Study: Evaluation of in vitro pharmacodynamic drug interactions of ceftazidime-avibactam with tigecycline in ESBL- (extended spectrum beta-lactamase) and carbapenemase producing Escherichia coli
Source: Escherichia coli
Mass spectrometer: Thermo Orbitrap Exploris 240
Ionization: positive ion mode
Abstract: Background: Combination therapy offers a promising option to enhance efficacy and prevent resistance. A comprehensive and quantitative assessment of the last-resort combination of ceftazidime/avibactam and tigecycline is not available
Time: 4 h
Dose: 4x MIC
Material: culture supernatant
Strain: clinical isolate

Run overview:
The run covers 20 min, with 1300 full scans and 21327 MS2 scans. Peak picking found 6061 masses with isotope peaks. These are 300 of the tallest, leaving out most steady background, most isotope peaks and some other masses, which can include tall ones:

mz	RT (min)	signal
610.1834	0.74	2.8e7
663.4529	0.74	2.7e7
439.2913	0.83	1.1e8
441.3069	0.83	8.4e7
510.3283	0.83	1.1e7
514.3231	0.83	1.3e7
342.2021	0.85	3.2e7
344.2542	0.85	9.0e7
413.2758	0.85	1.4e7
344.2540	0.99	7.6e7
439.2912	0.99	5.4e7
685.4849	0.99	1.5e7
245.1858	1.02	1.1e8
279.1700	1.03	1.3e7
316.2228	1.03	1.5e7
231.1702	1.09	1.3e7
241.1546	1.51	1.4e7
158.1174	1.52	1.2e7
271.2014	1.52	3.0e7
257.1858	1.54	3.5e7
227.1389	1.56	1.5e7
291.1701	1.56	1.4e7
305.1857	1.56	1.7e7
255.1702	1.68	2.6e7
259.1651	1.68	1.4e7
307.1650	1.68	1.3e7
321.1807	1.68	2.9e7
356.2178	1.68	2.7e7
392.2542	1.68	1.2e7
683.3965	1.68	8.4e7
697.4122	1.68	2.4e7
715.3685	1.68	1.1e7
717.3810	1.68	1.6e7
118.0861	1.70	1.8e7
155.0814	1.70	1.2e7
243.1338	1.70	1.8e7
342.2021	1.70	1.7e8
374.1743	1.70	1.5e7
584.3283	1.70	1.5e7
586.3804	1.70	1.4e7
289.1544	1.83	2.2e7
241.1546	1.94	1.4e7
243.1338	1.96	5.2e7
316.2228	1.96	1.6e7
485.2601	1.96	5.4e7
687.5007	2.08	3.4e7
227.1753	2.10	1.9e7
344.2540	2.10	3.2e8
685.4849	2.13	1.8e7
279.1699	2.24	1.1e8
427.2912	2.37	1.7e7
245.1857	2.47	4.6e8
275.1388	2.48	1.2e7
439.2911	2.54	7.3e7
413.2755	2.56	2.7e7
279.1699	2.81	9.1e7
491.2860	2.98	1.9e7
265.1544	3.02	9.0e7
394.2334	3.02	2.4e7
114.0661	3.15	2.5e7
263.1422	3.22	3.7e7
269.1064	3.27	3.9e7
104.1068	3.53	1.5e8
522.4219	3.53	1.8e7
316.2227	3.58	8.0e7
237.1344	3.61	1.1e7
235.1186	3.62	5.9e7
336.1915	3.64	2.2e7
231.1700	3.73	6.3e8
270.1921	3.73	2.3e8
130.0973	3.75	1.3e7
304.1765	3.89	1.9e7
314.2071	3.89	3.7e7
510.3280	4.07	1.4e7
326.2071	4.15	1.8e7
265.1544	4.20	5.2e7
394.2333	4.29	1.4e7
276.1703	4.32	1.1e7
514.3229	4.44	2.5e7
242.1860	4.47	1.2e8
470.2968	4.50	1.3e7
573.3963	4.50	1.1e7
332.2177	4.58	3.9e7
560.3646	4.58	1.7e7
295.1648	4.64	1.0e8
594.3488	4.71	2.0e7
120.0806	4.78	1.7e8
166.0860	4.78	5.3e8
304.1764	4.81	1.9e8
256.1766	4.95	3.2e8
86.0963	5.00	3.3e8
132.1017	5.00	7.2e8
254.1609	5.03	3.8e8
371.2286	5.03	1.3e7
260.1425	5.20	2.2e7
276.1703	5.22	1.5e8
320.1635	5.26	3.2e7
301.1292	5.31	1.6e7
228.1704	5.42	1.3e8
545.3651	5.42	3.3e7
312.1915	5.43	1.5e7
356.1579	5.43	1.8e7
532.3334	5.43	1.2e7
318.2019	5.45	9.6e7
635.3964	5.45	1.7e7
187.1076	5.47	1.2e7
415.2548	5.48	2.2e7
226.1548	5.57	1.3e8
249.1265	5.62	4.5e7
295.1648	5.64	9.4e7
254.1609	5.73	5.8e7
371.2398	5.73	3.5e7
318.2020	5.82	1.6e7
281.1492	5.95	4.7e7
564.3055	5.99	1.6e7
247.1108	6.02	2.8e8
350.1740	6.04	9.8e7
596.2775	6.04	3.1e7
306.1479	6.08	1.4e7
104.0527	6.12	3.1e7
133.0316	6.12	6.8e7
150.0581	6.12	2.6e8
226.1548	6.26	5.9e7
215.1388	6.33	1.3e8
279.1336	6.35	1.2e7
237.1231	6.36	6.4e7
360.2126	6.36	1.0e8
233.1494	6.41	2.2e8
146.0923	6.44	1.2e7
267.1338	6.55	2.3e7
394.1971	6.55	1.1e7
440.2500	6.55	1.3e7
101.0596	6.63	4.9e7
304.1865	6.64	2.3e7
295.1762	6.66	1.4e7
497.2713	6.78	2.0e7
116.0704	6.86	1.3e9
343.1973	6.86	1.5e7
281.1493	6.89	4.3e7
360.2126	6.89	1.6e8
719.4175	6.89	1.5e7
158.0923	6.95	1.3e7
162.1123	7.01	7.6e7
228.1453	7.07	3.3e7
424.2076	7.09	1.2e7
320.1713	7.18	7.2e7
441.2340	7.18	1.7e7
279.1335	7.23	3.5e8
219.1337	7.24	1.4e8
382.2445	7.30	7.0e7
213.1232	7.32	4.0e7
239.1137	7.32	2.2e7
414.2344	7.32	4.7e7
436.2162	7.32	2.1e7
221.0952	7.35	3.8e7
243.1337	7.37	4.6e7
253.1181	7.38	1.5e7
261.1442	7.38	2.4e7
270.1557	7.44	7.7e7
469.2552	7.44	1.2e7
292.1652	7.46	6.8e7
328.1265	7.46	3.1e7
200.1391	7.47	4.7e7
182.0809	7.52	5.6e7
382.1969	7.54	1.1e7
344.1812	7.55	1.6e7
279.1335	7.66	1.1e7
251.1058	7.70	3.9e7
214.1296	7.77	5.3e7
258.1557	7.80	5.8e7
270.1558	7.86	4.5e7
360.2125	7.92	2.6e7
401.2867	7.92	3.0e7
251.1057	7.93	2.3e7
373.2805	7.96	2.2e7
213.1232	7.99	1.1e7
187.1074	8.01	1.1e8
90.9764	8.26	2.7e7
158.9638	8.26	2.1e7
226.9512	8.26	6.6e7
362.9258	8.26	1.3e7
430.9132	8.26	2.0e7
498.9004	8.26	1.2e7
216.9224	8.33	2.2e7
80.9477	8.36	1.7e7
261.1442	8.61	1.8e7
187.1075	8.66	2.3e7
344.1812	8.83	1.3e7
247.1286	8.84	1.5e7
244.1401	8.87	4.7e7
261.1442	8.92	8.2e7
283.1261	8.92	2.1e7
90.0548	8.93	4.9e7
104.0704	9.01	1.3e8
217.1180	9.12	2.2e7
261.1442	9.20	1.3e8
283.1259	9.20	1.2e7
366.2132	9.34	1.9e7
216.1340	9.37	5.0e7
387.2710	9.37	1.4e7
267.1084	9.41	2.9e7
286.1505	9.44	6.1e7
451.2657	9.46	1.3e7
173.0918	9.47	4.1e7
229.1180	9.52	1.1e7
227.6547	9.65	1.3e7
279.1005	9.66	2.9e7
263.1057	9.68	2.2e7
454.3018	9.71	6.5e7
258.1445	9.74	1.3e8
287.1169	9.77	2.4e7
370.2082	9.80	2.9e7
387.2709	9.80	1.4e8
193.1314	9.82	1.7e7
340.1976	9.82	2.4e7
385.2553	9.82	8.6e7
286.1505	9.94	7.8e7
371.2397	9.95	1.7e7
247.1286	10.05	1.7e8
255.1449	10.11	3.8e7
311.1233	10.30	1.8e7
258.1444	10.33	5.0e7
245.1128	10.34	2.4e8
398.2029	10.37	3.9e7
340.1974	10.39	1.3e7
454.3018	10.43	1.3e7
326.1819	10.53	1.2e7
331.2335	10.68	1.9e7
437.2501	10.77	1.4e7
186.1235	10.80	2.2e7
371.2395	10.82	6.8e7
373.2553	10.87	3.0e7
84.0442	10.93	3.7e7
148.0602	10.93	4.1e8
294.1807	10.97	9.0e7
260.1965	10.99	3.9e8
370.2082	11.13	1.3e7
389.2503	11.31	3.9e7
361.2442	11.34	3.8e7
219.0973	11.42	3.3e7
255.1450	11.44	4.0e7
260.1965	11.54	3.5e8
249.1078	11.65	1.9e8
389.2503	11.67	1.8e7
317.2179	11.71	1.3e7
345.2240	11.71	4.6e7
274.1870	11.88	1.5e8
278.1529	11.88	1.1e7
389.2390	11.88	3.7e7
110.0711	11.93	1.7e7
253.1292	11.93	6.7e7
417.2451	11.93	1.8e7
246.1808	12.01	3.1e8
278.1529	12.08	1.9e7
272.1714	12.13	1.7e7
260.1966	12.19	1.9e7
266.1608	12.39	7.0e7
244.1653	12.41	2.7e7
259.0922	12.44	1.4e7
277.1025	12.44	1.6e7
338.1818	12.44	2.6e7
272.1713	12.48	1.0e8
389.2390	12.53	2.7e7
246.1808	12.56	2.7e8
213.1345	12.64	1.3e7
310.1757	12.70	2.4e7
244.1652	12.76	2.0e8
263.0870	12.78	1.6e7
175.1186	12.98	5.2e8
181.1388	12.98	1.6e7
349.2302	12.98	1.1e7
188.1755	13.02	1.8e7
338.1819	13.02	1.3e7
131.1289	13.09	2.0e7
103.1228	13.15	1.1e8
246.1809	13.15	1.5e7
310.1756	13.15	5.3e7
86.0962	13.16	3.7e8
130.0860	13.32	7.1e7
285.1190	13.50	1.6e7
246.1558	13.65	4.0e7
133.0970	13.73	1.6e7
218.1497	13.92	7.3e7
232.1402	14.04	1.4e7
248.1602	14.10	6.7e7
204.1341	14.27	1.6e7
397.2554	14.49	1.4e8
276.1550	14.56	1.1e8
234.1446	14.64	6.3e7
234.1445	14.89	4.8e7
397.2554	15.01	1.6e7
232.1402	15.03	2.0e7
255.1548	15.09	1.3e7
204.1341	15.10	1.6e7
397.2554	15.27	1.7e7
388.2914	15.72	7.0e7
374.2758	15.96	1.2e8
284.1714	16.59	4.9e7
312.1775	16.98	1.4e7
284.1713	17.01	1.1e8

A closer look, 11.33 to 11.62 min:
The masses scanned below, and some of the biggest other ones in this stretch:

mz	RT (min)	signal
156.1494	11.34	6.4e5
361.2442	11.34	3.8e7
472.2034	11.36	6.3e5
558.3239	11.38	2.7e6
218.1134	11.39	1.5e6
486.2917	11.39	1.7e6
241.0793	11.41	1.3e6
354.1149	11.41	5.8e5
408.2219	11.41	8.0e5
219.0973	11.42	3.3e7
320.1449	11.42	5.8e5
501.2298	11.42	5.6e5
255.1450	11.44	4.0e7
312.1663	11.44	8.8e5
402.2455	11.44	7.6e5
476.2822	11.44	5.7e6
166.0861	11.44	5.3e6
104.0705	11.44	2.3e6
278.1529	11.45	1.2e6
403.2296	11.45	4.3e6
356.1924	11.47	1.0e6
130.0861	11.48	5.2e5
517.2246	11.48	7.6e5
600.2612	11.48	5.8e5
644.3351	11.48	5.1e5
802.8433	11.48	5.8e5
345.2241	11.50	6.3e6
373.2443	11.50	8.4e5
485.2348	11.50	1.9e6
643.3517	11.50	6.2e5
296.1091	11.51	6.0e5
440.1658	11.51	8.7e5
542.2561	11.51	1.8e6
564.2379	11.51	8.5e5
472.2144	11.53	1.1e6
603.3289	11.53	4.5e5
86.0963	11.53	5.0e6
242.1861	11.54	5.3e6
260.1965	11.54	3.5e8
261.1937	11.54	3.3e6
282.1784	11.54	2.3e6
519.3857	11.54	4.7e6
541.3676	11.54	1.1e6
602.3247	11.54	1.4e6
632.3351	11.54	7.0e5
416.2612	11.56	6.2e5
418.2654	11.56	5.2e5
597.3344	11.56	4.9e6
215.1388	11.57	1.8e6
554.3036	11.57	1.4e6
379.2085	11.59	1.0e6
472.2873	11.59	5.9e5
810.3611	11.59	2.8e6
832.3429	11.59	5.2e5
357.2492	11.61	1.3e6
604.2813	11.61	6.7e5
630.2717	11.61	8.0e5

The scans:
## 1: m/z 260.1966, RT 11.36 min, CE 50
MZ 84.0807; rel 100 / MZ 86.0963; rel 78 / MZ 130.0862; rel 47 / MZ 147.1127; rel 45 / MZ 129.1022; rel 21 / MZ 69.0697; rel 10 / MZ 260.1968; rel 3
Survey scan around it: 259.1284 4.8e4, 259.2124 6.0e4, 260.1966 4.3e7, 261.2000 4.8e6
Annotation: [M+H]+ of C12H25N3O3; a weak lead is H-Lys-Leu-OH, CC(C)CC(NC(=O)C(N)CCCCN)C(=O)O or something close to it. Estimated probability 0.55. Likely class: Carboxylic acids and derivatives.
Fragment ions:
  m/z 69.0697 C5H9+
  m/z 84.0807 C5H10N+
  m/z 86.0963 C5H12N+
  m/z 129.1022 C6H13N2O+
  m/z 130.0862 C6H12NO2+
  m/z 147.1127 C6H15N2O2+
  m/z 260.1968 C12H26N3O3+ precursor

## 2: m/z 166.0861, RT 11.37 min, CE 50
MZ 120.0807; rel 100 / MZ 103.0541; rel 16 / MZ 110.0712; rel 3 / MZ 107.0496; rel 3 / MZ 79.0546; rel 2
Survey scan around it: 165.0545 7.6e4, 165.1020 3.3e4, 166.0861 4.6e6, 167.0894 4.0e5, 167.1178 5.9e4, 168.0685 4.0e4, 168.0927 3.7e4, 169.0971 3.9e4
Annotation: Neutral formula C9H11NO2 ([M+H]+); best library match Phenylalanine, SMILES NC(Cc1ccccc1)C(=O)O.
Fragment ions:
  m/z 79.0546 C6H7+
  m/z 103.0541 C8H7+
  m/z 107.0496 C7H7O+
  m/z 120.0807 C8H10N+

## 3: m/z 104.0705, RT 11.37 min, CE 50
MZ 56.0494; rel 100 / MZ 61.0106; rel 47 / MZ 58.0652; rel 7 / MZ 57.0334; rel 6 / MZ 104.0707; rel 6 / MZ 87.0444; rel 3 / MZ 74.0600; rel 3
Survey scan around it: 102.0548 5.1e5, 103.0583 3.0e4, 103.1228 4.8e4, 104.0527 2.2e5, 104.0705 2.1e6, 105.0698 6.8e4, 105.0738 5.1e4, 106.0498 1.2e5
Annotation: C4H10NO2+; most likely C4H9NO2 as [M+H]+. No structure assigned. Estimated probability 0.86.
Fragment ions:
  m/z 56.0494 C3H6N+
  m/z 57.0334 C3H5O+
  m/z 58.0652 C3H8N+
  m/z 104.0707 C4H10NO2+ precursor
Ranked candidates for C4H9NO2 [M+H]+:
  (3-aminooxetan-3-yl)methanol, NC1(CO)COC1 0.11
  other 0.89

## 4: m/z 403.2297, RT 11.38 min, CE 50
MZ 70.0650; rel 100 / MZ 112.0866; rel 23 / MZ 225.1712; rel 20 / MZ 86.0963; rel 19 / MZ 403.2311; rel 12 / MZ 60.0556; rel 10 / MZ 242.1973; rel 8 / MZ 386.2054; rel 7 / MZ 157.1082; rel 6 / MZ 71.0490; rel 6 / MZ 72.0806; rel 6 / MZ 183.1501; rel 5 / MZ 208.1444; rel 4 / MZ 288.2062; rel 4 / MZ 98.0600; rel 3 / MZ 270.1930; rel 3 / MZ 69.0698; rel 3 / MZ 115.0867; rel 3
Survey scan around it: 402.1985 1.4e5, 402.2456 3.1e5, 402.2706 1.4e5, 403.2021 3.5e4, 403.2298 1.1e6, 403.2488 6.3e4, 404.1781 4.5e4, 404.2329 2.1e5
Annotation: [M+H]+ of C16H30N6O6; a weak lead is Arg-Ile-Asp, CCC(C)C(NC(=O)C(N)CCCN=C(N)N)C(=O)NC(CC(=O)O)C(=O)O or something close to it. Estimated probability 0.52. Likely class: Polypeptides.
Fragment ions:
  m/z 70.0650 C4H8N+
  m/z 71.0490 C4H7O+
  m/z 72.0806 C4H10N+
  m/z 86.0963 C5H12N+
  m/z 112.0866 C5H10N3+
  m/z 157.1082 C6H13N4O+
  m/z 225.1712 C11H21N4O+
  m/z 242.1973 C11H24N5O+
  m/z 403.2311 C16H31N6O6+ precursor
Ranked candidates for C16H30N6O6 [M+H]+:
  Arg-Ile-Asp, CCC(C)C(NC(=O)C(N)CCCN=C(N)N)C(=O)NC(CC(=O)O)C(=O)O 0.27
  Arg-Leu-Asp, CC(C)CC(NC(=O)C(N)CCCN=C(N)N)C(=O)NC(CC(=O)O)C(=O)O 0.06
  other 0.67

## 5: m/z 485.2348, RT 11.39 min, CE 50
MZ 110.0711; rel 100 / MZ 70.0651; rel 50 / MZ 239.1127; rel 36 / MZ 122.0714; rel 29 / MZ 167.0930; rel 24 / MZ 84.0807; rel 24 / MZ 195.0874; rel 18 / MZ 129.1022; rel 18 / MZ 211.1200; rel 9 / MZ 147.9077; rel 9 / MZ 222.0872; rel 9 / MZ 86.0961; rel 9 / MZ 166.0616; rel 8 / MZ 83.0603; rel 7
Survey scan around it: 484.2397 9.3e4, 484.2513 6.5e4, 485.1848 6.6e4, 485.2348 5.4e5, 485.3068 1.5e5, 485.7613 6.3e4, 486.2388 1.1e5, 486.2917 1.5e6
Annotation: The ion is C20H33N6O8+. Estimated probability 0.99.
Fragment ions:
  m/z 70.0651 C4H8N+
  m/z 83.0603 C4H7N2+
  m/z 84.0807 C5H10N+
  m/z 86.0961 C5H12N+
  m/z 110.0711 C5H8N3+
  m/z 122.0714 C6H8N3+
  m/z 129.1022 C6H13N2O+
  m/z 166.0616 C7H8N3O2+
  m/z 167.0930 C7H11N4O+
  m/z 195.0874 C8H11N4O2+
  m/z 222.0872 C10H12N3O3+

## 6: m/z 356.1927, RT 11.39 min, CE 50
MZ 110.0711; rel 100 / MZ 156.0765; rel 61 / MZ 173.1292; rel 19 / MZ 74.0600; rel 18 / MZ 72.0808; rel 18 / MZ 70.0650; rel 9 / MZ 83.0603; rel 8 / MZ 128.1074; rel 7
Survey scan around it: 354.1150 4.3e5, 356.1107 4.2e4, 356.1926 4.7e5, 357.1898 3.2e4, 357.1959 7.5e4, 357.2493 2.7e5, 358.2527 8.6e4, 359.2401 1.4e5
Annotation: C15H26N5O5+; most likely C15H25N5O5 as [M+H]+. No structure assigned. Estimated probability 1.00.
Fragment ions:
  m/z 70.0650 C4H8N+
  m/z 72.0808 C4H10N+
  m/z 74.0600 C3H8NO+
  m/z 83.0603 C4H7N2+
  m/z 110.0711 C5H8N3+
  m/z 128.1074 C7H14NO+
  m/z 156.0765 C6H10N3O2+
  m/z 173.1292 C8H17N2O2+
Ranked candidates for C15H25N5O5 [M+H]+:
  CC(C)C(NC(=O)C(N)C(C)O)C(=O)NC(Cc1cnc[nH]1)C(=O)O 0.47
  other 0.53

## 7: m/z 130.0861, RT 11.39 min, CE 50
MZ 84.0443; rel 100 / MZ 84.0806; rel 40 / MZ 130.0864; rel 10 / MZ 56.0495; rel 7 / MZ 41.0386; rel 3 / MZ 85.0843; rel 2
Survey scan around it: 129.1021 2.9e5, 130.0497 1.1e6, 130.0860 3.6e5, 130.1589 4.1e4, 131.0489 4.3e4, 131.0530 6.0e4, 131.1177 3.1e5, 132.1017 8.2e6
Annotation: Tentatively Pipecolic acid, O=C(O)C1CCCCN1 (C6H11NO2, [M+H]+). Estimated probability 0.69. Likely class: Carboxylic acids and derivatives. The spectrum may be mixed.
Fragment ions:
  m/z 56.0495 C3H6N+
  m/z 84.0443 C4H6NO+
  m/z 84.0806 C5H10N+
  m/z 130.0864 C6H12NO2+ precursor
Ranked candidates for C6H11NO2 [M+H]+:
  Pipecolic acid, O=C(O)C1CCCCN1 0.69
  other 0.31

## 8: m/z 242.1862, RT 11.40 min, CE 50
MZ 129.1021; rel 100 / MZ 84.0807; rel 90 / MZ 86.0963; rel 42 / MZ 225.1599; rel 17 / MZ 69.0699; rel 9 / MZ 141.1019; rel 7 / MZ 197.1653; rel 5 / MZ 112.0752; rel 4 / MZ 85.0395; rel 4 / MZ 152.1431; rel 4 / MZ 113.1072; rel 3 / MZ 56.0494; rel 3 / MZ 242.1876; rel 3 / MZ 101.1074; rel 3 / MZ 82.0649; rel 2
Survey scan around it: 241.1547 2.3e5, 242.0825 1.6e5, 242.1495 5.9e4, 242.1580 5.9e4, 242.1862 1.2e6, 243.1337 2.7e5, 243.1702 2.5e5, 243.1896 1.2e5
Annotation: Appears at about the same time as scan 1, and together they fit one molecule, C12H25N3O3, as [M+H]+ there and [M+H-H2O]+ here. The ion is then C12H24N3O2+.
Fragment ions:
  m/z 84.0807 C5H10N+
  m/z 86.0963 C5H12N+
  m/z 101.1074 C5H13N2+
  m/z 112.0752 C6H10NO+
  m/z 129.1021 C6H13N2O+
  m/z 197.1653 C11H21N2O+
  m/z 225.1599 C12H21N2O2+
  m/z 242.1876 C12H24N3O2+ precursor

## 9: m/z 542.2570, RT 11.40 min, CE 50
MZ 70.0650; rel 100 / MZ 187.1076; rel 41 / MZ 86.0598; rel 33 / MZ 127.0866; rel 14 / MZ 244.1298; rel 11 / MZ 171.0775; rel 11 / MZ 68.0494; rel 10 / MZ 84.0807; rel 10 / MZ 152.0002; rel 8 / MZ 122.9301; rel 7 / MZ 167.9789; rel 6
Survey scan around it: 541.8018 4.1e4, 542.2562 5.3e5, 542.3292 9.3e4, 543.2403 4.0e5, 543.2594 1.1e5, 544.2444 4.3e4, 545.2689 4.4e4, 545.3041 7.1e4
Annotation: Ion formula probably C22H36N7O9+. Estimated probability 0.79.
Fragment ions:
  m/z 68.0494 C4H6N+
  m/z 70.0650 C4H8N+
  m/z 84.0807 C5H10N+
  m/z 86.0598 C4H8NO+
  m/z 127.0866 C6H11N2O+
  m/z 187.1076 C8H15N2O3+

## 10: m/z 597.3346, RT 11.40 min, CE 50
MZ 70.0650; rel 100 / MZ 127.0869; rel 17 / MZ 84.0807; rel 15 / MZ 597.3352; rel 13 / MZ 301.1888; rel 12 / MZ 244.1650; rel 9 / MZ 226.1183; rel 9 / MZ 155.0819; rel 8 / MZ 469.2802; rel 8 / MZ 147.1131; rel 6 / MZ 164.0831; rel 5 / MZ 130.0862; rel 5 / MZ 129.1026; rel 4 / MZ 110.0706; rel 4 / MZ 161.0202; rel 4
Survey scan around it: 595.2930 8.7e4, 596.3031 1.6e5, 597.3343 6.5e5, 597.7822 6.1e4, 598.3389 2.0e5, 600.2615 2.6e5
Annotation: C26H45N8O8+; most likely C26H44N8O8 as [M+H]+. No structure assigned. Estimated probability 0.99.
Fragment ions:
  m/z 70.0650 C4H8N+
  m/z 84.0807 C5H10N+
  m/z 110.0706 C5H8N3+
  m/z 127.0869 C6H11N2O+
  m/z 129.1026 C6H13N2O+
  m/z 130.0862 C6H12NO2+
  m/z 147.1131 C6H15N2O2+
  m/z 155.0819 C7H11N2O2+
  m/z 226.1183 C10H16N3O3+
  m/z 244.1650 C11H22N3O3+
  m/z 301.1888 C14H21N8+
  m/z 597.3352 C26H45N8O8+ precursor
Ranked candidates for C26H44N8O8 [M+H]+:
  CC(N)C(=O)NCC(=O)N1CCCC1C(=O)NC(C)C(=O)NCC(=O)N1CCCC1C(=O)NC(CCCCN)C(=O)O (in silico) 0.19
  other 0.81

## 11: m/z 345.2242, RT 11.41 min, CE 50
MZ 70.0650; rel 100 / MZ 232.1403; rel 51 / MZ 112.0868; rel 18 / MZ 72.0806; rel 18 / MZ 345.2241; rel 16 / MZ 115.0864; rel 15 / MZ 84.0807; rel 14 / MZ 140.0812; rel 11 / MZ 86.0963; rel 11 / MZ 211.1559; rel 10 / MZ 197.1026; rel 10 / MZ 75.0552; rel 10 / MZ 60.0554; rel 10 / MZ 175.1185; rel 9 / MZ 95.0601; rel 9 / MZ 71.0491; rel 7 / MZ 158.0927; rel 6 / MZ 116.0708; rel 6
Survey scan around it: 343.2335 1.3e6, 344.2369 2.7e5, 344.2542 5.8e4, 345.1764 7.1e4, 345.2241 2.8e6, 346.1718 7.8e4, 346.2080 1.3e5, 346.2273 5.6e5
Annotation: [M+H]+ of C14H28N6O4; a weak lead is Gly-Arg-Ile, CCC(C)C(NC(=O)C(CCCN=C(N)N)NC(=O)CN)C(=O)O or something close to it. Estimated probability 0.51. Likely class: Polypeptides.
Fragment ions:
  m/z 70.0650 C4H8N+
  m/z 71.0491 C4H7O+
  m/z 72.0806 C4H10N+
  m/z 75.0552 C2H7N2O+
  m/z 84.0807 C5H10N+
  m/z 86.0963 C5H12N+
  m/z 95.0601 C5H7N2+
  m/z 112.0868 C5H10N3+
  m/z 115.0864 C5H11N2O+
  m/z 116.0708 C5H10NO2+
  m/z 140.0812 C6H10N3O+
  m/z 158.0927 C6H12N3O2+
  m/z 175.1185 C6H15N4O2+
  m/z 197.1026 C8H13N4O2+
  m/z 211.1559 C10H19N4O+
  m/z 232.1403 C8H18N5O3+
  m/z 345.2241 C14H29N6O4+ precursor

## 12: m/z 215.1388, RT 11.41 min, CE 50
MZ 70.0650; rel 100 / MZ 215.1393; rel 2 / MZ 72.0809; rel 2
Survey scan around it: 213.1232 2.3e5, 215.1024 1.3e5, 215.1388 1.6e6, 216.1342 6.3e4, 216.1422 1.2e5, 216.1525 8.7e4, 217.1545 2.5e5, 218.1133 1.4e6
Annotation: Likely H-Pro-Val-OH, CC(C)C(NC(=O)C1CCCN1)C(=O)O or a close isomer (C10H18N2O3, [M+H]+). Estimated probability 0.78.
Fragment ions:
  m/z 70.0650 C4H8N+
  m/z 215.1393 C10H19N2O3+ precursor

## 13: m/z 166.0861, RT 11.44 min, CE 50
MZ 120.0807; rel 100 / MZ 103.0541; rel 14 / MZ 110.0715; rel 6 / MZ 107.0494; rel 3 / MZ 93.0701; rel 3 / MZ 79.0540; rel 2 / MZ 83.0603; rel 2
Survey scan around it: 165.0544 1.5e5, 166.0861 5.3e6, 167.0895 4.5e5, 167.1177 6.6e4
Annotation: The ion is C9H12NO2+. Estimated probability 1.00. Likely class: Carboxylic acids and derivatives. May be an in-source fragment.
Fragment ions:
  m/z 103.0541 C8H7+
  m/z 120.0807 C8H10N+

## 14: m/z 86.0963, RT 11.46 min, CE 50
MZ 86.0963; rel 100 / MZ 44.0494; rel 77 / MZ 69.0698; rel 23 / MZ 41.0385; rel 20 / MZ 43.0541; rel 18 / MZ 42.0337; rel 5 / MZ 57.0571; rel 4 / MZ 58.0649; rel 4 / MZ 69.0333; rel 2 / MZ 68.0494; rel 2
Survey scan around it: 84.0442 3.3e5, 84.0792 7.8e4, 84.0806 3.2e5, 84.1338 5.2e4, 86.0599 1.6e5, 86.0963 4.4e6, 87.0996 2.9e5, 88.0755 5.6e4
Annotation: The ion is C5H12N+. Estimated probability 1.00.
Fragment ions:
  m/z 41.0385 C3H5+
  m/z 42.0337 C2H4N+
  m/z 43.0541 C3H7+
  m/z 44.0494 C2H6N+
  m/z 58.0649 C3H8N+
  m/z 69.0698 C5H9+
  m/z 86.0963 C5H12N+ precursor

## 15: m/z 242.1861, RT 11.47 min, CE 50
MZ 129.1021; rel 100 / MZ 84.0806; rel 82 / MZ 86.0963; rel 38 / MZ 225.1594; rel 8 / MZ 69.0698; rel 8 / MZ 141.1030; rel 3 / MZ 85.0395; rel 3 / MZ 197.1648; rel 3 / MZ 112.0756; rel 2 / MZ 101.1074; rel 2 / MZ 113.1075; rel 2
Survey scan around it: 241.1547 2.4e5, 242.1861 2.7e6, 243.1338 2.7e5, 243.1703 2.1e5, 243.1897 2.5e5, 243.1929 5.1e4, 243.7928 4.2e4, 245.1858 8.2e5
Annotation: Comes out with scan 1, and together they fit one molecule, C12H25N3O3, as [M+H]+ there and [M+H-H2O]+ here. So this ion is probably C12H24N3O2+.
Fragment ions:
  m/z 84.0806 C5H10N+
  m/z 86.0963 C5H12N+
  m/z 101.1074 C5H13N2+
  m/z 112.0756 C6H10NO+
  m/z 129.1021 C6H13N2O+
  m/z 197.1648 C11H21N2O+
  m/z 225.1594 C12H21N2O2+

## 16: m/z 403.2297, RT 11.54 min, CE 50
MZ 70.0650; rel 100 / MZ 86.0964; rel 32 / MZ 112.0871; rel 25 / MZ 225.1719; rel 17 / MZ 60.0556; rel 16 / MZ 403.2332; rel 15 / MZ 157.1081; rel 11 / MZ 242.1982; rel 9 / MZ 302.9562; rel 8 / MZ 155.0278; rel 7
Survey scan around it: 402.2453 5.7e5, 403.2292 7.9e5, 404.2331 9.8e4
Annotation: [M+H]+ of C16H30N6O6; a weak lead is Arg-Ile-Asp, CCC(C)C(NC(=O)C(N)CCCN=C(N)N)C(=O)NC(CC(=O)O)C(=O)O or something close to it. Estimated probability 0.52.
Fragment ions:
  m/z 70.0650 C4H8N+
  m/z 86.0964 C5H12N+
  m/z 112.0871 C5H10N3+
  m/z 157.1081 C6H13N4O+
  m/z 242.1982 C11H24N5O+
  m/z 403.2332 C16H31N6O6+ precursor
Ranked candidates for C16H30N6O6 [M+H]+:
  Arg-Ile-Asp, CCC(C)C(NC(=O)C(N)CCCN=C(N)N)C(=O)NC(CC(=O)O)C(=O)O 0.27
  Arg-Leu-Asp, CC(C)CC(NC(=O)C(N)CCCN=C(N)N)C(=O)NC(CC(=O)O)C(=O)O 0.06
  other 0.67

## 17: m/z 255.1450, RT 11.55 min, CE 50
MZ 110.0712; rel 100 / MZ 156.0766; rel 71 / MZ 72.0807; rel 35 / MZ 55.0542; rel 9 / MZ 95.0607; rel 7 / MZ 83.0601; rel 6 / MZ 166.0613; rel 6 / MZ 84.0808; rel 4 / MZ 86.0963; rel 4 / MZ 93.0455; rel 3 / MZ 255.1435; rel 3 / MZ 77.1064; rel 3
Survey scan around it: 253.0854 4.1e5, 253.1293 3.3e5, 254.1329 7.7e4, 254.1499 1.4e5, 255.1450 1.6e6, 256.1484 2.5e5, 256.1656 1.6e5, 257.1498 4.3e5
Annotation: Likely valylhistidine, CC(C)C(N)C(=O)NC(Cc1cnc[nH]1)C(=O)O or a close isomer (C11H18N4O3, [M+H]+). Estimated probability 0.73.
Fragment ions:
  m/z 55.0542 C4H7+
  m/z 72.0807 C4H10N+
  m/z 83.0601 C4H7N2+
  m/z 95.0607 C5H7N2+
  m/z 110.0712 C5H8N3+
  m/z 156.0766 C6H10N3O2+
  m/z 166.0613 C7H8N3O2+
  m/z 255.1435 C11H19N4O3+ precursor

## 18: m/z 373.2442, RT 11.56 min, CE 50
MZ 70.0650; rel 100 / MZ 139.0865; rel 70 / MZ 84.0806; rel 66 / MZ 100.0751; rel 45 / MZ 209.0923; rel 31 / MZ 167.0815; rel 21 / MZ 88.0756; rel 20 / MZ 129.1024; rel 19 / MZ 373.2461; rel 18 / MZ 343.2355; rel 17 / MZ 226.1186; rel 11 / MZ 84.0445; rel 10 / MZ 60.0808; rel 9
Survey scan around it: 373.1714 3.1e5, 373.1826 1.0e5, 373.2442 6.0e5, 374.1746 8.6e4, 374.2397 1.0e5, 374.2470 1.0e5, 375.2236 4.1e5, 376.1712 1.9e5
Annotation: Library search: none. Formula candidates: C17H33N4O5+ 0.89. The first would be C17H32N4O5 as [M+H]+. Assuming C17H33N4O5+: fragments: 226.1186 C10H16N3O3+, 167.0815 C8H11N2O2+, 139.0865 C7H11N2O+, 129.1024 C6H13N2O+, 100.0751 C5H10NO+, 88.0756 C4H10NO+, 84.0806 C5H10N+, 84.0445 C4H6NO+, 70.0650 C4H8N+, 60.0808 C3H10N+.

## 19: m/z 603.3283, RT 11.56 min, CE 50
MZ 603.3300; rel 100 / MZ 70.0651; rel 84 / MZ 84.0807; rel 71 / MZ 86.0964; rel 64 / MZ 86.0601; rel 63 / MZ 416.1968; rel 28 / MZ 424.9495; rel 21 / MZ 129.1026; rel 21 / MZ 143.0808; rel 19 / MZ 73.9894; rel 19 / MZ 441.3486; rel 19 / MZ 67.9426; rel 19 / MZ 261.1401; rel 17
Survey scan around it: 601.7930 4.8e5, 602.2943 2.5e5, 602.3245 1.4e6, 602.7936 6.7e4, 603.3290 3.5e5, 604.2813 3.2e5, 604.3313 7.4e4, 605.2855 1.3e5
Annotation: C24H44N9O9+; most likely C24H43N9O9 as [M+H]+. No structure assigned. What was isolated is the M+1 isotope of that ion. Estimated probability 0.79.

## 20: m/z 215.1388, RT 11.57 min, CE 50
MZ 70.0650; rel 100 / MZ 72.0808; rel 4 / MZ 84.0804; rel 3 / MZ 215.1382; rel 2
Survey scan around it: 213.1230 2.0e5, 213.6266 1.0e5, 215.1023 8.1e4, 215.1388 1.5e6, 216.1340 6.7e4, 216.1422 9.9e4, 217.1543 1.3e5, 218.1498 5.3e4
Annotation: Likely H-Pro-Val-OH, CC(C)C(NC(=O)C1CCCN1)C(=O)O or a close isomer (C10H18N2O3, [M+H]+). Estimated probability 0.78.
Fragment ions:
  m/z 70.0650 C4H8N+
  m/z 72.0808 C4H10N+
  m/z 215.1382 C10H19N2O3+ precursor

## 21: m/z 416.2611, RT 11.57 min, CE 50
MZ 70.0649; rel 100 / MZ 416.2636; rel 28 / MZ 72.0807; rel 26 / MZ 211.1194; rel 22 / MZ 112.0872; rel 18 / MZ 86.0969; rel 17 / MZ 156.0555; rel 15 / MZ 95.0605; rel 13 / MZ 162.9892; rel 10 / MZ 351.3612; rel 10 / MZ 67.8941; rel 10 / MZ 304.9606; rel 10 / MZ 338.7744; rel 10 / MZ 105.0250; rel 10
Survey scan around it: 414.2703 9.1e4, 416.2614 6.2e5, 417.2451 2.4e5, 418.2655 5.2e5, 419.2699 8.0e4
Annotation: C17H34N7O5+; most likely C17H33N7O5 as [M+H]+. No structure assigned. This scan alone may not settle the call. Estimated probability 0.72.
Fragment ions:
  m/z 70.0649 C4H8N+
  m/z 72.0807 C4H10N+
  m/z 86.0969 C5H12N+
  m/z 95.0605 C5H7N2+
  m/z 112.0872 C5H10N3+
  m/z 156.0555 C9H6N3+
  m/z 211.1194 C9H15N4O2+
  m/z 416.2636 C17H34N7O5+ precursor

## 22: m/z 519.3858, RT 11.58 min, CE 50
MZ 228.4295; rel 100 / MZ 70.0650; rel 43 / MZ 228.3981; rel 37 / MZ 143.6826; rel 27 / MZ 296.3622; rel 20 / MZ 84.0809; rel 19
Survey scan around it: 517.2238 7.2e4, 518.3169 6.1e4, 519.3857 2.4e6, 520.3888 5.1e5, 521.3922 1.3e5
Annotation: The ion is C24H51N6O6+. This ion alone may not settle the call. Much of the strong signal is not assigned to this ion.

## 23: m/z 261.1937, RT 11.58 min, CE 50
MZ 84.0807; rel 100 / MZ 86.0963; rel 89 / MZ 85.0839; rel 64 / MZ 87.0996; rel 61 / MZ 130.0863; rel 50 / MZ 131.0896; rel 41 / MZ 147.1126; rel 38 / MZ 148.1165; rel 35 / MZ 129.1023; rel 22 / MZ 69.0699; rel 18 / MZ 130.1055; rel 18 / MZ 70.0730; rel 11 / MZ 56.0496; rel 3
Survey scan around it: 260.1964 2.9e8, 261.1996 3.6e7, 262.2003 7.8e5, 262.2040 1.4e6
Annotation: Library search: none. No formula scored well. By mass alone: 147.1126 C6H15N2O2+, 130.0863 C6H12NO2+, 129.1023 C6H13N2O+, 86.0963 C5H12N+, 84.0807 C5H10N+, 69.0699 C5H9+. Commonly read as 86.0963 (leucine or isoleucine immonium), 84.0807 (lysine or pipecolate immonium), though other structures fit. The spectrum may be mixed.

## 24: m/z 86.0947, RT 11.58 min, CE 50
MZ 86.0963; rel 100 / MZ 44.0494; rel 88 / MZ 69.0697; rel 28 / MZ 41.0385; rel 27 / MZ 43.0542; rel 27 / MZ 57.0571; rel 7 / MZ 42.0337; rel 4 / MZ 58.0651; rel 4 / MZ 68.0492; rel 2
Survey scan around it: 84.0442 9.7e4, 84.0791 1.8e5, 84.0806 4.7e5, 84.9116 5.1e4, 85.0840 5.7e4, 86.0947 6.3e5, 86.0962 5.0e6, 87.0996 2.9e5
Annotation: C5H12N+; most likely C5H11N as [M+H]+. No structure assigned. Estimated probability 0.83.
Fragment ions:
  m/z 41.0385 C3H5+
  m/z 42.0337 C2H4N+
  m/z 43.0542 C3H7+
  m/z 44.0494 C2H6N+
  m/z 58.0651 C3H8N+
  m/z 69.0697 C5H9+
  m/z 86.0963 C5H12N+ precursor

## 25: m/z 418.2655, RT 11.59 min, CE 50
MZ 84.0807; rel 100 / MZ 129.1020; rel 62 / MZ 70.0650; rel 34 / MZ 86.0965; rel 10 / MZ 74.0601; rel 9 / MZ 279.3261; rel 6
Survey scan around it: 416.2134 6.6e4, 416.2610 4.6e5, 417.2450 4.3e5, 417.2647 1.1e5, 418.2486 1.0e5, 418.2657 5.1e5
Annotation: C18H36N5O6+; most likely C18H35N5O6 as [M+H]+. No structure assigned. Estimated probability 0.96. Likely class: Polypeptides.
Fragment ions:
  m/z 70.0650 C4H8N+
  m/z 74.0601 C3H8NO+
  m/z 84.0807 C5H10N+
  m/z 86.0965 C5H12N+
  m/z 129.1020 C6H13N2O+
Ranked candidates for C18H35N5O6 [M+H]+:
  CC(C)CC(NC(=O)C(NC(=O)CNC(=O)C(N)CCCCN)C(C)O)C(=O)O (in silico) 0.07
  CCC(C)C(NC(=O)C(NC(=O)CNC(=O)C(N)CCCCN)C(C)O)C(=O)O (in silico) 0.03
  other 0.90

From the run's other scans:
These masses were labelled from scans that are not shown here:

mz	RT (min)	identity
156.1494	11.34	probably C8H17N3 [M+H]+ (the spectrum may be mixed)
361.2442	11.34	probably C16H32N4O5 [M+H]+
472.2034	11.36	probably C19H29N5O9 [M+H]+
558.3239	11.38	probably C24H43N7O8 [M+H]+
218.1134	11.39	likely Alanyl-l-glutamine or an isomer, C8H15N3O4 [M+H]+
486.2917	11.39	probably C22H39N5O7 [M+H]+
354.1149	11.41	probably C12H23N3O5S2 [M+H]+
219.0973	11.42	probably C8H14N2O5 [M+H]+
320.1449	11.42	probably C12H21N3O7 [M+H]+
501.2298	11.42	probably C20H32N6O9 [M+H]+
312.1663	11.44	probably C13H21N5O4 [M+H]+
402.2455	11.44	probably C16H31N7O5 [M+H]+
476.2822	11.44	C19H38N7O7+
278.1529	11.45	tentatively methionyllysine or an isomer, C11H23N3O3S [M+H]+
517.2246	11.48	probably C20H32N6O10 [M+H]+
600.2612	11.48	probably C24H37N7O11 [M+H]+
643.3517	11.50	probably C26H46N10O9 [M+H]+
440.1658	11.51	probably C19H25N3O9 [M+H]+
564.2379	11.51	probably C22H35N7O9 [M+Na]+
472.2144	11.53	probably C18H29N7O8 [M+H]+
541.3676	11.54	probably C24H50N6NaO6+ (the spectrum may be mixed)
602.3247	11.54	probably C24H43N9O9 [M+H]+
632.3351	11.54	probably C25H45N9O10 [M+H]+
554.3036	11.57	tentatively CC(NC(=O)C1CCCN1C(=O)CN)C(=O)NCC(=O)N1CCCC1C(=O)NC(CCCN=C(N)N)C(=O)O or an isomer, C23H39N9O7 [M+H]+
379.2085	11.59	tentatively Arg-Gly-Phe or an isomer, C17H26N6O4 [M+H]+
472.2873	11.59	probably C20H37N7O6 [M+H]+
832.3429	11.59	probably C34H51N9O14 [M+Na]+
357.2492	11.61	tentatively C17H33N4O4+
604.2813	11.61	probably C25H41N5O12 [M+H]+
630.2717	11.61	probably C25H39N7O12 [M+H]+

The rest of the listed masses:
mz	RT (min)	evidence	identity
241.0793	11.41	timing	probably [M+Na]+ of the molecule that gives 219.0973 (C8H14N2O5)
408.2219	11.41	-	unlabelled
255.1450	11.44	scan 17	likely valylhistidine or an isomer, C11H18N4O3 [M+H]+
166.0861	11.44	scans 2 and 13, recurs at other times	putatively Phenylalanine, C9H11NO2 [M+H]+ (perhaps background, or a peak's tail)
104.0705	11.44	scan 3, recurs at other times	probably C4H9NO2 [M+H]+ (perhaps background, or a peak's tail)
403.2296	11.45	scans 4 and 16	tentatively Arg-Ile-Asp or an isomer, C16H30N6O6 [M+H]+
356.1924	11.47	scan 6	probably C15H25N5O5 [M+H]+
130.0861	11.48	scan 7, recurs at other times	tentatively Pipecolic acid, C6H11NO2 [M+H]+ (the spectrum may be mixed) (perhaps background, or a peak's tail)
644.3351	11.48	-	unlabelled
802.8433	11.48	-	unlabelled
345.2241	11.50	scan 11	tentatively Gly-Arg-Ile or an isomer, C14H28N6O4 [M+H]+
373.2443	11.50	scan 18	unlabelled
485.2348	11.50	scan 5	C20H33N6O8+
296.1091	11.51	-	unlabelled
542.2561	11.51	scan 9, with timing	probably [M+H]+ of the molecule that gives 564.2379 (C22H35N7O9)
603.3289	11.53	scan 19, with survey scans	probably an isotope peak of 602.3247
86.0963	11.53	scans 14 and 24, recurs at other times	probably C5H11N [M+H]+ (perhaps background, or a peak's tail)
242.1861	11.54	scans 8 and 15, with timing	probably [M+H-H2O]+ of the molecule that gives 260.1965 (tentatively H-Lys-Leu-OH or an isomer)
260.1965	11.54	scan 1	tentatively H-Lys-Leu-OH or an isomer, C12H25N3O3 [M+H]+
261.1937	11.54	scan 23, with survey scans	probably an isotope peak of 260.1965
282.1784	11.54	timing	probably [M+Na]+ of the molecule that gives 260.1965 (tentatively H-Lys-Leu-OH or an isomer)
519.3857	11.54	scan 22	probably C24H51N6O6+ (the spectrum may be mixed)
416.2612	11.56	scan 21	probably C17H33N7O5 [M+H]+
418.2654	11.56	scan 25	probably C18H35N5O6 [M+H]+
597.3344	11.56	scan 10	probably C26H44N8O8 [M+H]+
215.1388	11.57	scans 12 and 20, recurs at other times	likely H-Pro-Val-OH or an isomer, C10H18N2O3 [M+H]+ (perhaps background, or a peak's tail)
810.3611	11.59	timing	probably [M+H]+ of the molecule that gives 832.3429 (C34H51N9O14)

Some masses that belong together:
- At 11.42 min, 2 masses probably come from one molecule, C8H14N2O5: 219.0973 [M+H]+ and 241.0793 [M+Na]+.
- At 11.51 min, 2 masses probably come from one molecule, C22H35N7O9: 564.2379 [M+Na]+ and 542.2561 [M+H]+.
- At 11.54 min, 3 masses probably come from one molecule, tentatively H-Lys-Leu-OH or an isomer (C12H25N3O3): 260.1965 [M+H]+, 282.1784 [M+Na]+ and 242.1861 [M+H-H2O]+.
- At 11.59 min, 2 masses probably come from one molecule, C34H51N9O14: 832.3429 [M+Na]+ and 810.3611 [M+H]+.